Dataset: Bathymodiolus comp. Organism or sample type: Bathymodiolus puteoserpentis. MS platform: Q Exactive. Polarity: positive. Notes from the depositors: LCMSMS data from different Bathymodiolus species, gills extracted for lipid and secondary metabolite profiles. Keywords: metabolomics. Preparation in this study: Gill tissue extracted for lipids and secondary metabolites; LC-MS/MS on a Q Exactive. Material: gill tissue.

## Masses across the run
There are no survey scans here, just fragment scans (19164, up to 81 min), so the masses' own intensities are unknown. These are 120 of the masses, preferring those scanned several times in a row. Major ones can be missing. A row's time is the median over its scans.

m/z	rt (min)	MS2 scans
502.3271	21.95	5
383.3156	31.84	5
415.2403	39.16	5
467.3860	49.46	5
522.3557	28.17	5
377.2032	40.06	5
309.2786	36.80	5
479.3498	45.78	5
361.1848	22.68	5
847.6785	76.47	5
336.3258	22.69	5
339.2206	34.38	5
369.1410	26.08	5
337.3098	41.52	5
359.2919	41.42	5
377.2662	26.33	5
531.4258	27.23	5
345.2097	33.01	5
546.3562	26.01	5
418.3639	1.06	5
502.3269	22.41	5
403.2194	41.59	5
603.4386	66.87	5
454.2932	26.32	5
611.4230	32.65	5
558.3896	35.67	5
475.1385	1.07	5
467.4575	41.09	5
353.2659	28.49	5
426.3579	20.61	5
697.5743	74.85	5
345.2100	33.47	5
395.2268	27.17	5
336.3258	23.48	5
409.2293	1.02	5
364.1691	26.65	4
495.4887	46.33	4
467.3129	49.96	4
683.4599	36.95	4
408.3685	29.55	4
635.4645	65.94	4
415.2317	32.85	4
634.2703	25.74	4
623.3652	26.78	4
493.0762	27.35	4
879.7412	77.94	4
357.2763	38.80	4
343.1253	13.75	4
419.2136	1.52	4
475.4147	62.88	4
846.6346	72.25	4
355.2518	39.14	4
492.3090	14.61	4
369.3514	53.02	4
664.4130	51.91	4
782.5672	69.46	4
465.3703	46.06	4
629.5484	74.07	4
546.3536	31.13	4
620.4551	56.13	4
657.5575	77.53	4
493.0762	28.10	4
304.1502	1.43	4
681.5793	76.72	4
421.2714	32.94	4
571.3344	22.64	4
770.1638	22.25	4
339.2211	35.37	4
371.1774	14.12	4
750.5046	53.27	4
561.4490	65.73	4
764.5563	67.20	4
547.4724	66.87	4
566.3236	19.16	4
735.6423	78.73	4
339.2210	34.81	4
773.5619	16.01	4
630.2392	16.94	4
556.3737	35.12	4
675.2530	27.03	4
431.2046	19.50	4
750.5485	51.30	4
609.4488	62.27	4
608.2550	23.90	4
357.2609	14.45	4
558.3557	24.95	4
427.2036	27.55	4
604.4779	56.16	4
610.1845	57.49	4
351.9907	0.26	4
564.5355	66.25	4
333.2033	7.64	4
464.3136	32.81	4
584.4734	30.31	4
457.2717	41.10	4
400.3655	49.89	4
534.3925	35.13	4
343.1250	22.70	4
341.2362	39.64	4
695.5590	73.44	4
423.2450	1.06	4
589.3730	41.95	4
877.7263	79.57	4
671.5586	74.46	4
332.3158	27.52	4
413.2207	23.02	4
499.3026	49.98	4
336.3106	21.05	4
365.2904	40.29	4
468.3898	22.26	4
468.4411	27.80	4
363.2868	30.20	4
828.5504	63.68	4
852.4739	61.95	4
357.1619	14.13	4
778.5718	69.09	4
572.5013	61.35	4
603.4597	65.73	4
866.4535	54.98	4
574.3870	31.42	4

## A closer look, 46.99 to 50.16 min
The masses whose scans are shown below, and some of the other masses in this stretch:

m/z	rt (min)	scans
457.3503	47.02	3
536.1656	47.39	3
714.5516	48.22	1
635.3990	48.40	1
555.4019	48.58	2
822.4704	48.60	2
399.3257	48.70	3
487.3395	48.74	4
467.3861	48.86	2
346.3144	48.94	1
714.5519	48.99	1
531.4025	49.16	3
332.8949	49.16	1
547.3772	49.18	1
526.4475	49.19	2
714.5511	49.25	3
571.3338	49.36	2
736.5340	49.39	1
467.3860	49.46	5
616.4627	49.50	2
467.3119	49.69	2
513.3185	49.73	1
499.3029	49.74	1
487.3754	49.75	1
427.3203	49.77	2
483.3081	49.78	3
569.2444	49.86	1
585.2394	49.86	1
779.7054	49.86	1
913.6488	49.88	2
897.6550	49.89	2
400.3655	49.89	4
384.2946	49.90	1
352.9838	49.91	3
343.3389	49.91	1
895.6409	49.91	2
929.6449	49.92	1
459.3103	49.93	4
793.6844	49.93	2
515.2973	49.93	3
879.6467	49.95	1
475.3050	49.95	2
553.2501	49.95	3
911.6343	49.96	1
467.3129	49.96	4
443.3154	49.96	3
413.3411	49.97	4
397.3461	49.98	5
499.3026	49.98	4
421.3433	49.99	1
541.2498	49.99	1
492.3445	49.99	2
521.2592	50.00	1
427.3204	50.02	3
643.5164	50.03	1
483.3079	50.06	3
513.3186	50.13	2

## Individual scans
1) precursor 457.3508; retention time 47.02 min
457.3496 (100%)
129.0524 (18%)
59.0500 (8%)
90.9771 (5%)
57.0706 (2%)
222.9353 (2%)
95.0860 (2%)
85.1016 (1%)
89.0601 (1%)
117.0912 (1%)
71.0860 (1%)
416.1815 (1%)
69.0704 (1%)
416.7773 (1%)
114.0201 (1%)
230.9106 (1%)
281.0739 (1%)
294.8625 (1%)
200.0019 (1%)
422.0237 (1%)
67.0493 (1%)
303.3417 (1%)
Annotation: Low-mass fragments fit 117.0912 C6H13O2+, 95.0860 C7H11+, 89.0601 C4H9O2+, 85.1016 C6H13+, 71.0860 C5H11+, 69.0704 C5H9+, 59.0500 C3H7O+, 57.0706 C4H9+.

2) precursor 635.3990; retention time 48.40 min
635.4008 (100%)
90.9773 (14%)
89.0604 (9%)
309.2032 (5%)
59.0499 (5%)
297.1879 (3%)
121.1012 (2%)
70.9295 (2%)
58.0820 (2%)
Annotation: Low-mass fragments fit 121.1012 C9H13+, 89.0604 C4H9O2+, 59.0499 C3H7O+.

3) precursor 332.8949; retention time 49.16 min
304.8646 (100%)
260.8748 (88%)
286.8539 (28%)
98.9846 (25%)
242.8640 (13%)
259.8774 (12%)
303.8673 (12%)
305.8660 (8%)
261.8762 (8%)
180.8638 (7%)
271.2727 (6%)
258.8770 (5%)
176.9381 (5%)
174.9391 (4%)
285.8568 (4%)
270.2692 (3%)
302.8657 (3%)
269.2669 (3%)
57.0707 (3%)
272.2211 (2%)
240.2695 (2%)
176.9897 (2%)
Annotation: Likely inorganic or metal-containing ion.

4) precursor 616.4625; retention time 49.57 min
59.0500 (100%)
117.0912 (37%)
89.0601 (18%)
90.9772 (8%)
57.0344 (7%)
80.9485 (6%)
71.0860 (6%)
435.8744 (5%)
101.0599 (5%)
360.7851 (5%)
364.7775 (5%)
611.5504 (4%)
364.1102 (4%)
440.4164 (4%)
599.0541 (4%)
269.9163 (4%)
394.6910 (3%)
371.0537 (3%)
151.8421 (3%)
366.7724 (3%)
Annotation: Best ion formula, uncertain: C30H66NO11+. Another ion of the same compound would help confirm this.
Fragment ions:
  117.0912 C6H13O2+
  101.0599 C5H9O2+
  89.0601 C4H9O2+
  71.0860 C5H11+
  59.0500 C3H7O+
  57.0344 C3H5O+

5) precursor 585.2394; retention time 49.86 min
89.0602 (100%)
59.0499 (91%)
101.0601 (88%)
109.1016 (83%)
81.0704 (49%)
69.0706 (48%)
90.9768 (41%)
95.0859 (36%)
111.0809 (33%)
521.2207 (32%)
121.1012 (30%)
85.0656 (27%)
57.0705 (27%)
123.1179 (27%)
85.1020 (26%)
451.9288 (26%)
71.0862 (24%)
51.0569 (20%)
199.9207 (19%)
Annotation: Tentative formulas, best first: C24H41O16+, score 0.90. Assuming C24H41O16+: assigned ions: 123.1179 C9H15+, 121.1012 C9H13+, 111.0809 C7H11O+, 109.1016 C8H13+, 101.0601 C5H9O2+, 95.0859 C7H11+, 89.0602 C4H9O2+, 85.1020 C6H13+, 85.0656 C5H9O+, 81.0704 C6H9+, 71.0862 C5H11+, 69.0706 C5H9+, 59.0499 C3H7O+, 57.0705 C4H9+.

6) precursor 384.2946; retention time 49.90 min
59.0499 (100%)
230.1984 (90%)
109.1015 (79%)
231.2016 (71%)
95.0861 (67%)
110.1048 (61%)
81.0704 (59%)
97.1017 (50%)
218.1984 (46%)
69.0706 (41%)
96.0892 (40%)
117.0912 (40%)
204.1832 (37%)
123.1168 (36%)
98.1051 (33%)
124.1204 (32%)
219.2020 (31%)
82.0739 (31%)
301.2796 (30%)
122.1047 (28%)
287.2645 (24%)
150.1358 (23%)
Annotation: Low-mass fragments fit 123.1168 C9H15+, 117.0912 C6H13O2+, 109.1015 C8H13+, 97.1017 C7H13+, 95.0861 C7H11+, 81.0704 C6H9+, 69.0706 C5H9+, 59.0499 C3H7O+.

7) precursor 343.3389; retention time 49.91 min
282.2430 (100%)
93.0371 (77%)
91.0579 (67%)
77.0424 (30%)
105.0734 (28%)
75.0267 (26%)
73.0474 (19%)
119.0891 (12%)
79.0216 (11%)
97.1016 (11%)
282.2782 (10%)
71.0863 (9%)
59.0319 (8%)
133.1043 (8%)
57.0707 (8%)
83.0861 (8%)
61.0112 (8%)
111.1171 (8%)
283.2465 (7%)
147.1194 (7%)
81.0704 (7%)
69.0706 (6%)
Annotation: Low-mass fragments fit 111.1171 C8H15+, 97.1016 C7H13+, 83.0861 C6H11+, 81.0704 C6H9+, 71.0863 C5H11+, 69.0706 C5H9+, 57.0707 C4H9+.

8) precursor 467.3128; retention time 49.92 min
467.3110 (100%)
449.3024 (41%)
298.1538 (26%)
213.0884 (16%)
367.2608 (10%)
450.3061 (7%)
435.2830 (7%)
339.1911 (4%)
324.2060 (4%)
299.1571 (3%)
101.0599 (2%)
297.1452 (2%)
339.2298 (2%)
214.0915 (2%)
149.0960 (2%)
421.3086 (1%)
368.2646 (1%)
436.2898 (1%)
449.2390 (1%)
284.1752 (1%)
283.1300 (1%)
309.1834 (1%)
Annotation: Tentative formulas, best first: C25H43N2O6+, score 0.58. The first would be C25H42N2O6 as [M+H]+. Assuming C25H43N2O6+: fragments: 449.3024 C25H41N2O5+, 367.2608 C20H35N2O4+, 339.2298 C18H31N2O4+, 297.1452 C14H21N2O5+, 213.0884 C9H13N2O4+, 101.0599 C5H9O2+.

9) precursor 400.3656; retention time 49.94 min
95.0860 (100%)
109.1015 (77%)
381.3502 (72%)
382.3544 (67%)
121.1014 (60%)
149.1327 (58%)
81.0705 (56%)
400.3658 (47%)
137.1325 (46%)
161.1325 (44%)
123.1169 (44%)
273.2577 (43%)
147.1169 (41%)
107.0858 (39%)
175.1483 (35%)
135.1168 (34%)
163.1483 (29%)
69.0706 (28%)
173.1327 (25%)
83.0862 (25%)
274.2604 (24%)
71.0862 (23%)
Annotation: Low-mass fragments fit 173.1327 C13H17+, 163.1483 C12H19+, 161.1325 C12H17+, 149.1327 C11H17+, 147.1169 C11H15+, 137.1325 C10H17+, 135.1168 C10H15+, 123.1169 C9H15+, 121.1014 C9H13+, 109.1015 C8H13+, 107.0858 C8H11+, 95.0860 C7H11+, 83.0862 C6H11+, 81.0705 C6H9+, 71.0862 C5H11+, 69.0706 C5H9+.

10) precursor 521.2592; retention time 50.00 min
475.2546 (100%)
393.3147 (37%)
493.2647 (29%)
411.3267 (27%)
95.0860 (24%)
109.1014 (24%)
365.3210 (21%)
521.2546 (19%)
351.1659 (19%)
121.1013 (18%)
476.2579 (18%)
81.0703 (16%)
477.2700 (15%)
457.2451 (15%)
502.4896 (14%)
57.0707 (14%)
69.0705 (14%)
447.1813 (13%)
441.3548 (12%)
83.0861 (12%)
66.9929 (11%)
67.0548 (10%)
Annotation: Best ion formula, uncertain: C24H41O12+.
Fragment ions:
  493.2647 C23H41O11+ loss of CO
  477.2700 C23H41O10+ loss of CO2
  475.2546 C23H39O10+ loss of CH2O2
  457.2451 C23H37O9+ loss of CH2O2 + H2O
  351.1659 C15H27O9+
  121.1013 C9H13+
  109.1014 C8H13+
  95.0860 C7H11+
  83.0861 C6H11+
  81.0703 C6H9+
  69.0705 C5H9+
  67.0548 C5H7+
  57.0707 C4H9+

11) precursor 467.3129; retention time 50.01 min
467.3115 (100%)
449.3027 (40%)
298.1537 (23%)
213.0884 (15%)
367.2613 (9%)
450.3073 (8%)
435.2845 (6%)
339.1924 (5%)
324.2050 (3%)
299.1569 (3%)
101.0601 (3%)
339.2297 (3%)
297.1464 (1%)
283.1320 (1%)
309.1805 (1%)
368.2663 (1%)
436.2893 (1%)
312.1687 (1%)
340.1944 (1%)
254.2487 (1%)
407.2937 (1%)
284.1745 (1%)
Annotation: Neutral losses: H2O to 449.3027. Low-mass fragments fit 101.0601 C5H9O2+. Tentative formulas, best first: C25H43N2O6+, score 0.24.

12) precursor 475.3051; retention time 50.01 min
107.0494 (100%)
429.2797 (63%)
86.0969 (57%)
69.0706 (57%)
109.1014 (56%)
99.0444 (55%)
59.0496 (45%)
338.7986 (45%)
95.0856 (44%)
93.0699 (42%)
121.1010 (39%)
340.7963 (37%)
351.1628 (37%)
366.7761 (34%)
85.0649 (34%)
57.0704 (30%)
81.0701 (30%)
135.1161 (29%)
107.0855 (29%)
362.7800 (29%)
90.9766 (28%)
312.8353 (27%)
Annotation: Low-mass fragments fit 121.1010 C9H13+, 109.1014 C8H13+, 107.0855 C8H11+, 107.0494 C7H7O+, 99.0444 C5H7O2+, 95.0856 C7H11+, 93.0699 C7H9+, 86.0969 C5H12N+, 85.0649 C5H9O+, 81.0701 C6H9+, 69.0706 C5H9+, 59.0496 C3H7O+, 57.0704 C4H9+.

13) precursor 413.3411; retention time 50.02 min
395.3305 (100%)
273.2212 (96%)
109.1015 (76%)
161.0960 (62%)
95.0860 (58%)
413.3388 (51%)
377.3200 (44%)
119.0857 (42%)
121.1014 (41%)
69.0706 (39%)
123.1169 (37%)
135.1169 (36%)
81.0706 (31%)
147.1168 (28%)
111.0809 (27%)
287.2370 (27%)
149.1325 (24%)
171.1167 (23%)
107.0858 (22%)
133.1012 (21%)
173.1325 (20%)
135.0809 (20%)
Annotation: Neutral losses: 2 H2O to 377.3200. Low-mass fragments fit 173.1325 C13H17+, 149.1325 C11H17+, 147.1168 C11H15+, 135.1169 C10H15+, 135.0809 C9H11O+, 133.1012 C10H13+, 123.1169 C9H15+, 121.1014 C9H13+, 119.0857 C9H11+, 111.0809 C7H11O+, 109.1015 C8H13+, 107.0858 C8H11+, 95.0860 C7H11+, 81.0706 C6H9+, 69.0706 C5H9+.

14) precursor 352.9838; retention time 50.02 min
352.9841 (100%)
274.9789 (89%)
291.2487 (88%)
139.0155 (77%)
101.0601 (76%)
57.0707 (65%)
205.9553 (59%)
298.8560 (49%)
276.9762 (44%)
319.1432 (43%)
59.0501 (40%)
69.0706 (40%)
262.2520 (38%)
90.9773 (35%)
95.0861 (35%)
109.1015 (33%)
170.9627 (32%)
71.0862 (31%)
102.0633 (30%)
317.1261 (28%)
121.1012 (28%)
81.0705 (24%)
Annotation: Low-mass fragments fit 121.1012 C9H13+, 109.1015 C8H13+, 101.0601 C5H9O2+, 95.0861 C7H11+, 81.0705 C6H9+, 71.0862 C5H11+, 69.0706 C5H9+.

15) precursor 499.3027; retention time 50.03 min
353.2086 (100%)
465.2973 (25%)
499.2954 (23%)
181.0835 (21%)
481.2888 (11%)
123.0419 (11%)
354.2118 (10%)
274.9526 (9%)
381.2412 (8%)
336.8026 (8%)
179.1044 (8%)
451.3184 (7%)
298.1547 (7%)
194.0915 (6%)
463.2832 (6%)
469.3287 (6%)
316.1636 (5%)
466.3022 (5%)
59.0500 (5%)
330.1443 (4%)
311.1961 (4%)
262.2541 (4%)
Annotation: Best ion formula, uncertain: C28H44NaO6+.
Fragment ions:
  381.2412 C23H34NaO3+
  353.2086 C21H30NaO3+
  181.0835 C8H14NaO3+
  179.1044 C9H16NaO2+
  123.0419 C5H8NaO2+
  59.0500 C3H7O+

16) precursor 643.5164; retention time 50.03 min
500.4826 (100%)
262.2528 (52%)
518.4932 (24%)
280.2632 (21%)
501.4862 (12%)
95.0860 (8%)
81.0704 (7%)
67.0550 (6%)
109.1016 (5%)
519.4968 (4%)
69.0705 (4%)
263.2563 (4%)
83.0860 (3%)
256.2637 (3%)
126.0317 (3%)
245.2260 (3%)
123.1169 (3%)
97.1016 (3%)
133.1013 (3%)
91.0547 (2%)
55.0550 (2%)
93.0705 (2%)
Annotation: Tentatively CCCCCCCCCC=CCCC=CC(O)C(COP(=O)(O)CCN)NC(=O)CCCCCCCCCCCCCCC or a related isomer (C36H71N2O5P, [M+H]+). Likely class: Sphingolipids.
Fragment ions:
  518.4932 C34H64NO2+
  500.4826 C34H62NO+
  262.2528 C18H32N+
  109.1016 C8H13+
  95.0860 C7H11+
  81.0704 C6H9+
  67.0550 C5H7+
Candidates for C36H71N2O5P [M+H]+, with the chance of each:
  CCCCCCCCCC=CCCC=CC(O)C(COP(=O)(O)CCN)NC(=O)CCCCCCCCCCCCCCC 38%
  none of these 62%

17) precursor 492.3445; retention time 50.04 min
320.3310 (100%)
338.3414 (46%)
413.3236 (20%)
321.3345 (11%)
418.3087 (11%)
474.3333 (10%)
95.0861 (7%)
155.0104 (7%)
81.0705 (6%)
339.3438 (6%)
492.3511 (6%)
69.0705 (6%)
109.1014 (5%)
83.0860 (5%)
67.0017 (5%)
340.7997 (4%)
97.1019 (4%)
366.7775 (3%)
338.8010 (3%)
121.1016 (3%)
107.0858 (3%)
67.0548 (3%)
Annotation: The ion is C25H51NO6P+.

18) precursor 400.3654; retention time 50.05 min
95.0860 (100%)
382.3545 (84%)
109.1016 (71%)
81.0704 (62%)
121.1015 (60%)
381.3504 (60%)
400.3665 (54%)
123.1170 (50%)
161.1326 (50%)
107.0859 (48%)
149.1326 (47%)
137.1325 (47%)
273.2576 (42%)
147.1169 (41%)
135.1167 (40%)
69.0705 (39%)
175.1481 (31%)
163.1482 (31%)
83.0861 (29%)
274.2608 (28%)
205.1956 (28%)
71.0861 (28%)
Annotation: Low-mass fragments fit 163.1482 C12H19+, 161.1326 C12H17+, 149.1326 C11H17+, 147.1169 C11H15+, 137.1325 C10H17+, 135.1167 C10H15+, 123.1170 C9H15+, 121.1015 C9H13+, 109.1016 C8H13+, 107.0859 C8H11+, 95.0860 C7H11+, 83.0861 C6H11+, 81.0704 C6H9+, 71.0861 C5H11+, 69.0705 C5H9+.

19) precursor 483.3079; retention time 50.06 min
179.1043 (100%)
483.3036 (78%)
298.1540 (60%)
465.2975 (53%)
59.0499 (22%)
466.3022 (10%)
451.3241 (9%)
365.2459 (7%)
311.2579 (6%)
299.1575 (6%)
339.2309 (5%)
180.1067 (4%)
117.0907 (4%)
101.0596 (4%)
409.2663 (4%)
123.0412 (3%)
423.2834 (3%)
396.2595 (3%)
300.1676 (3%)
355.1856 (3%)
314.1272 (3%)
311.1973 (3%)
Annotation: Low-mass fragments fit 59.0499 C3H7O+. Tentative formulas, best first: C28H44NaO5+, score 0.45.

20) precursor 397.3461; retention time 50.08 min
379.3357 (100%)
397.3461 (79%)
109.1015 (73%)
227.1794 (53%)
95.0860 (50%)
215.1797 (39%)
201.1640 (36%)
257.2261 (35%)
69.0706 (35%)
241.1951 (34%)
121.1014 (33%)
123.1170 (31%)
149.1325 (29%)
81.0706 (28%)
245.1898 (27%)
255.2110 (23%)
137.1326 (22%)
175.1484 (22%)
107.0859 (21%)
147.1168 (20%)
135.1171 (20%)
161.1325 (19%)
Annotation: The ion is C28H45O+. Likely class: Steroids and steroid derivatives.
Fragment ions:
  397.3461 C28H45O+ (precursor)
  255.2110 C19H27+
  245.1898 C17H25O+
  241.1951 C18H25+
  227.1794 C17H23+
  215.1797 C16H23+
  201.1640 C15H21+
  175.1484 C13H19+
  161.1325 C12H17+
  149.1325 C11H17+
  147.1168 C11H15+
  137.1326 C10H17+
  135.1171 C10H15+
  123.1170 C9H15+
  121.1014 C9H13+
  109.1015 C8H13+
  107.0859 C8H11+
  95.0860 C7H11+
  81.0706 C6H9+
  69.0706 C5H9+

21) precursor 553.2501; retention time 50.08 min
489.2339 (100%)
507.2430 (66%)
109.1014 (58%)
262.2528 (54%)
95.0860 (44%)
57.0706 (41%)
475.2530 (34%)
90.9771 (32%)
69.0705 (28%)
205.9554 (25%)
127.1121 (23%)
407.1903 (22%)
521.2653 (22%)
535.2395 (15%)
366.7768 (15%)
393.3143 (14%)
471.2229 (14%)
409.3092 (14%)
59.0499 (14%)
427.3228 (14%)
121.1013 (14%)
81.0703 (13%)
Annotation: Low-mass fragments fit 127.1121 C8H15O+, 121.1013 C9H13+, 109.1014 C8H13+, 95.0860 C7H11+, 81.0703 C6H9+, 69.0705 C5H9+, 59.0499 C3H7O+, 57.0706 C4H9+.

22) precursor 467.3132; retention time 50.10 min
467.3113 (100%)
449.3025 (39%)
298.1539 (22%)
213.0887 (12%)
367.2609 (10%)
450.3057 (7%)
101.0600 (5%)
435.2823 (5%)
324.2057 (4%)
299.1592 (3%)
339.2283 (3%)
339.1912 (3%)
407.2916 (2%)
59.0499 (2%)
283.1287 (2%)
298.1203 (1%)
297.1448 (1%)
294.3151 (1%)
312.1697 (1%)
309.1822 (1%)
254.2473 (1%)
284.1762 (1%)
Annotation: Low-mass fragments fit 101.0600 C5H9O2+.

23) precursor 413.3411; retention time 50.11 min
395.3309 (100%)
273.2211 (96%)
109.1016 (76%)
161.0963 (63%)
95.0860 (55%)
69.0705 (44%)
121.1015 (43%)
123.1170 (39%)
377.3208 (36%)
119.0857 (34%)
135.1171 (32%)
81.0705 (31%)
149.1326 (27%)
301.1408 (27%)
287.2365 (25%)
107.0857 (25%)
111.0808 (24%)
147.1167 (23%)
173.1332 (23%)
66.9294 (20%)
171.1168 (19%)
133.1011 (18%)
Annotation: Neutral losses: H2O to 395.3309, 2 H2O to 377.3208. Low-mass fragments fit 173.1332 C13H17+, 171.1168 C13H15+, 149.1326 C11H17+, 135.1171 C10H15+, 133.1011 C10H13+, 123.1170 C9H15+, 121.1015 C9H13+, 119.0857 C9H11+, 111.0808 C7H11O+, 109.1016 C8H13+, 107.0857 C8H11+, 95.0860 C7H11+, 81.0705 C6H9+, 69.0705 C5H9+.

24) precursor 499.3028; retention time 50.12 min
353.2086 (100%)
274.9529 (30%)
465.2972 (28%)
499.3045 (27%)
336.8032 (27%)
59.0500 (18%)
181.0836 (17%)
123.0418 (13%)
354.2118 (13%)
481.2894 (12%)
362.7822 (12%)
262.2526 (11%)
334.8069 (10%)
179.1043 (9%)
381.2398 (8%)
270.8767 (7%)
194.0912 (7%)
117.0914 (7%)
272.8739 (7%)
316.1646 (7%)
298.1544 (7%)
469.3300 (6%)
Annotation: Best ion formula, uncertain: C28H44NaO6+.
Fragment ions:
  499.3045 C28H44NaO6+ (precursor)
  381.2398 C23H34NaO3+
  353.2086 C21H30NaO3+
  181.0836 C8H14NaO3+
  179.1043 C9H16NaO2+
  123.0418 C5H8NaO2+
  117.0914 C6H13O2+
  59.0500 C3H7O+

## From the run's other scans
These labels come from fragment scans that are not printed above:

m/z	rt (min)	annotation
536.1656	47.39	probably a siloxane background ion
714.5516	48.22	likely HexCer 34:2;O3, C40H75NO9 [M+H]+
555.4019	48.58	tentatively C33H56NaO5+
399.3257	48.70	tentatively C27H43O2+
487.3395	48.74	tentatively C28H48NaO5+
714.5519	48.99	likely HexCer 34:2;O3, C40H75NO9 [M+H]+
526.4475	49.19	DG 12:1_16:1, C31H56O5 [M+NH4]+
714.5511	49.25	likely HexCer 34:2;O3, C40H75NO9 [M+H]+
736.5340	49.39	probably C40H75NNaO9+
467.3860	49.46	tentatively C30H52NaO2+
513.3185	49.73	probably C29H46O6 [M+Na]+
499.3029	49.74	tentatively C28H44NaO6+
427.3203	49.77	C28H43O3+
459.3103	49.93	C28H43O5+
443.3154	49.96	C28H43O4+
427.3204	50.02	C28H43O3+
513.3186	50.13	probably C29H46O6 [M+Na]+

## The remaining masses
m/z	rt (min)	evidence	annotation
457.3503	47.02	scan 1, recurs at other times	unknown (perhaps background, or a peak's tail)
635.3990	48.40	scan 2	unknown
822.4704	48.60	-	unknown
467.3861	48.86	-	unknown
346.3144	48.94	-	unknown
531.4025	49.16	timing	probably [M+Na]+ of the molecule that gives 526.4475 (DG 12:1_16:1)
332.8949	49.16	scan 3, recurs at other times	probably an inorganic or metal-containing ion (perhaps background, or a peak's tail)
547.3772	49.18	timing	probably [M+K]+ of the molecule that gives 526.4475 (DG 12:1_16:1)
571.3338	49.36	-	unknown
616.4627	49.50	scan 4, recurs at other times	tentatively C30H66NO11+ (perhaps background, or a peak's tail)
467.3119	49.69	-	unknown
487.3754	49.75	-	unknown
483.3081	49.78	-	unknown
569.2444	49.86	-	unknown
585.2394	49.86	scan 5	unknown
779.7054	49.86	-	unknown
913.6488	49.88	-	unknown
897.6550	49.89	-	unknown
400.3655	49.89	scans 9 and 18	unknown
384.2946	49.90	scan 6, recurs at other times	unknown (perhaps background, or a peak's tail)
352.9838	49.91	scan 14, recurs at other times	unknown (perhaps background, or a peak's tail)
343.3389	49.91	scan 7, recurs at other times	unknown (perhaps background, or a peak's tail)
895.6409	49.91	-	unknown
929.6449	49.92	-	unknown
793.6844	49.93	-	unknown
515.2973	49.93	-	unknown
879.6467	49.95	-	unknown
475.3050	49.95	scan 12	unknown
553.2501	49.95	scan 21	unknown
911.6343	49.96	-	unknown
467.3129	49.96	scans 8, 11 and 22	unknown
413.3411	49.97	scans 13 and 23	unknown
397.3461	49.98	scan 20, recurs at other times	C28H45O+ (perhaps background, or a peak's tail)
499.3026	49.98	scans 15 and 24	tentatively C28H44NaO6+
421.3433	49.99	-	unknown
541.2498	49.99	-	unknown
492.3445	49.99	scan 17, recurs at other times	probably C25H51NO6P+ (perhaps background, or a peak's tail)
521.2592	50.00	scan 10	tentatively C24H41O12+
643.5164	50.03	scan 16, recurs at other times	tentatively CCCCCCCCCC=CCCC=CC(O)C(COP(=O)(O)CCN)NC(=O)CCCCCCCCCCCCCCC or an isomer, C36H71N2O5P [M+H]+ (perhaps background, or a peak's tail)
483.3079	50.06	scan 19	unknown

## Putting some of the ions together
- At 49.19 min, 3 masses probably come from one molecule, DG 12:1_16:1 (C31H56O5): 526.4475 [M+NH4]+, 531.4025 [M+Na]+ and 547.3772 [M+K]+.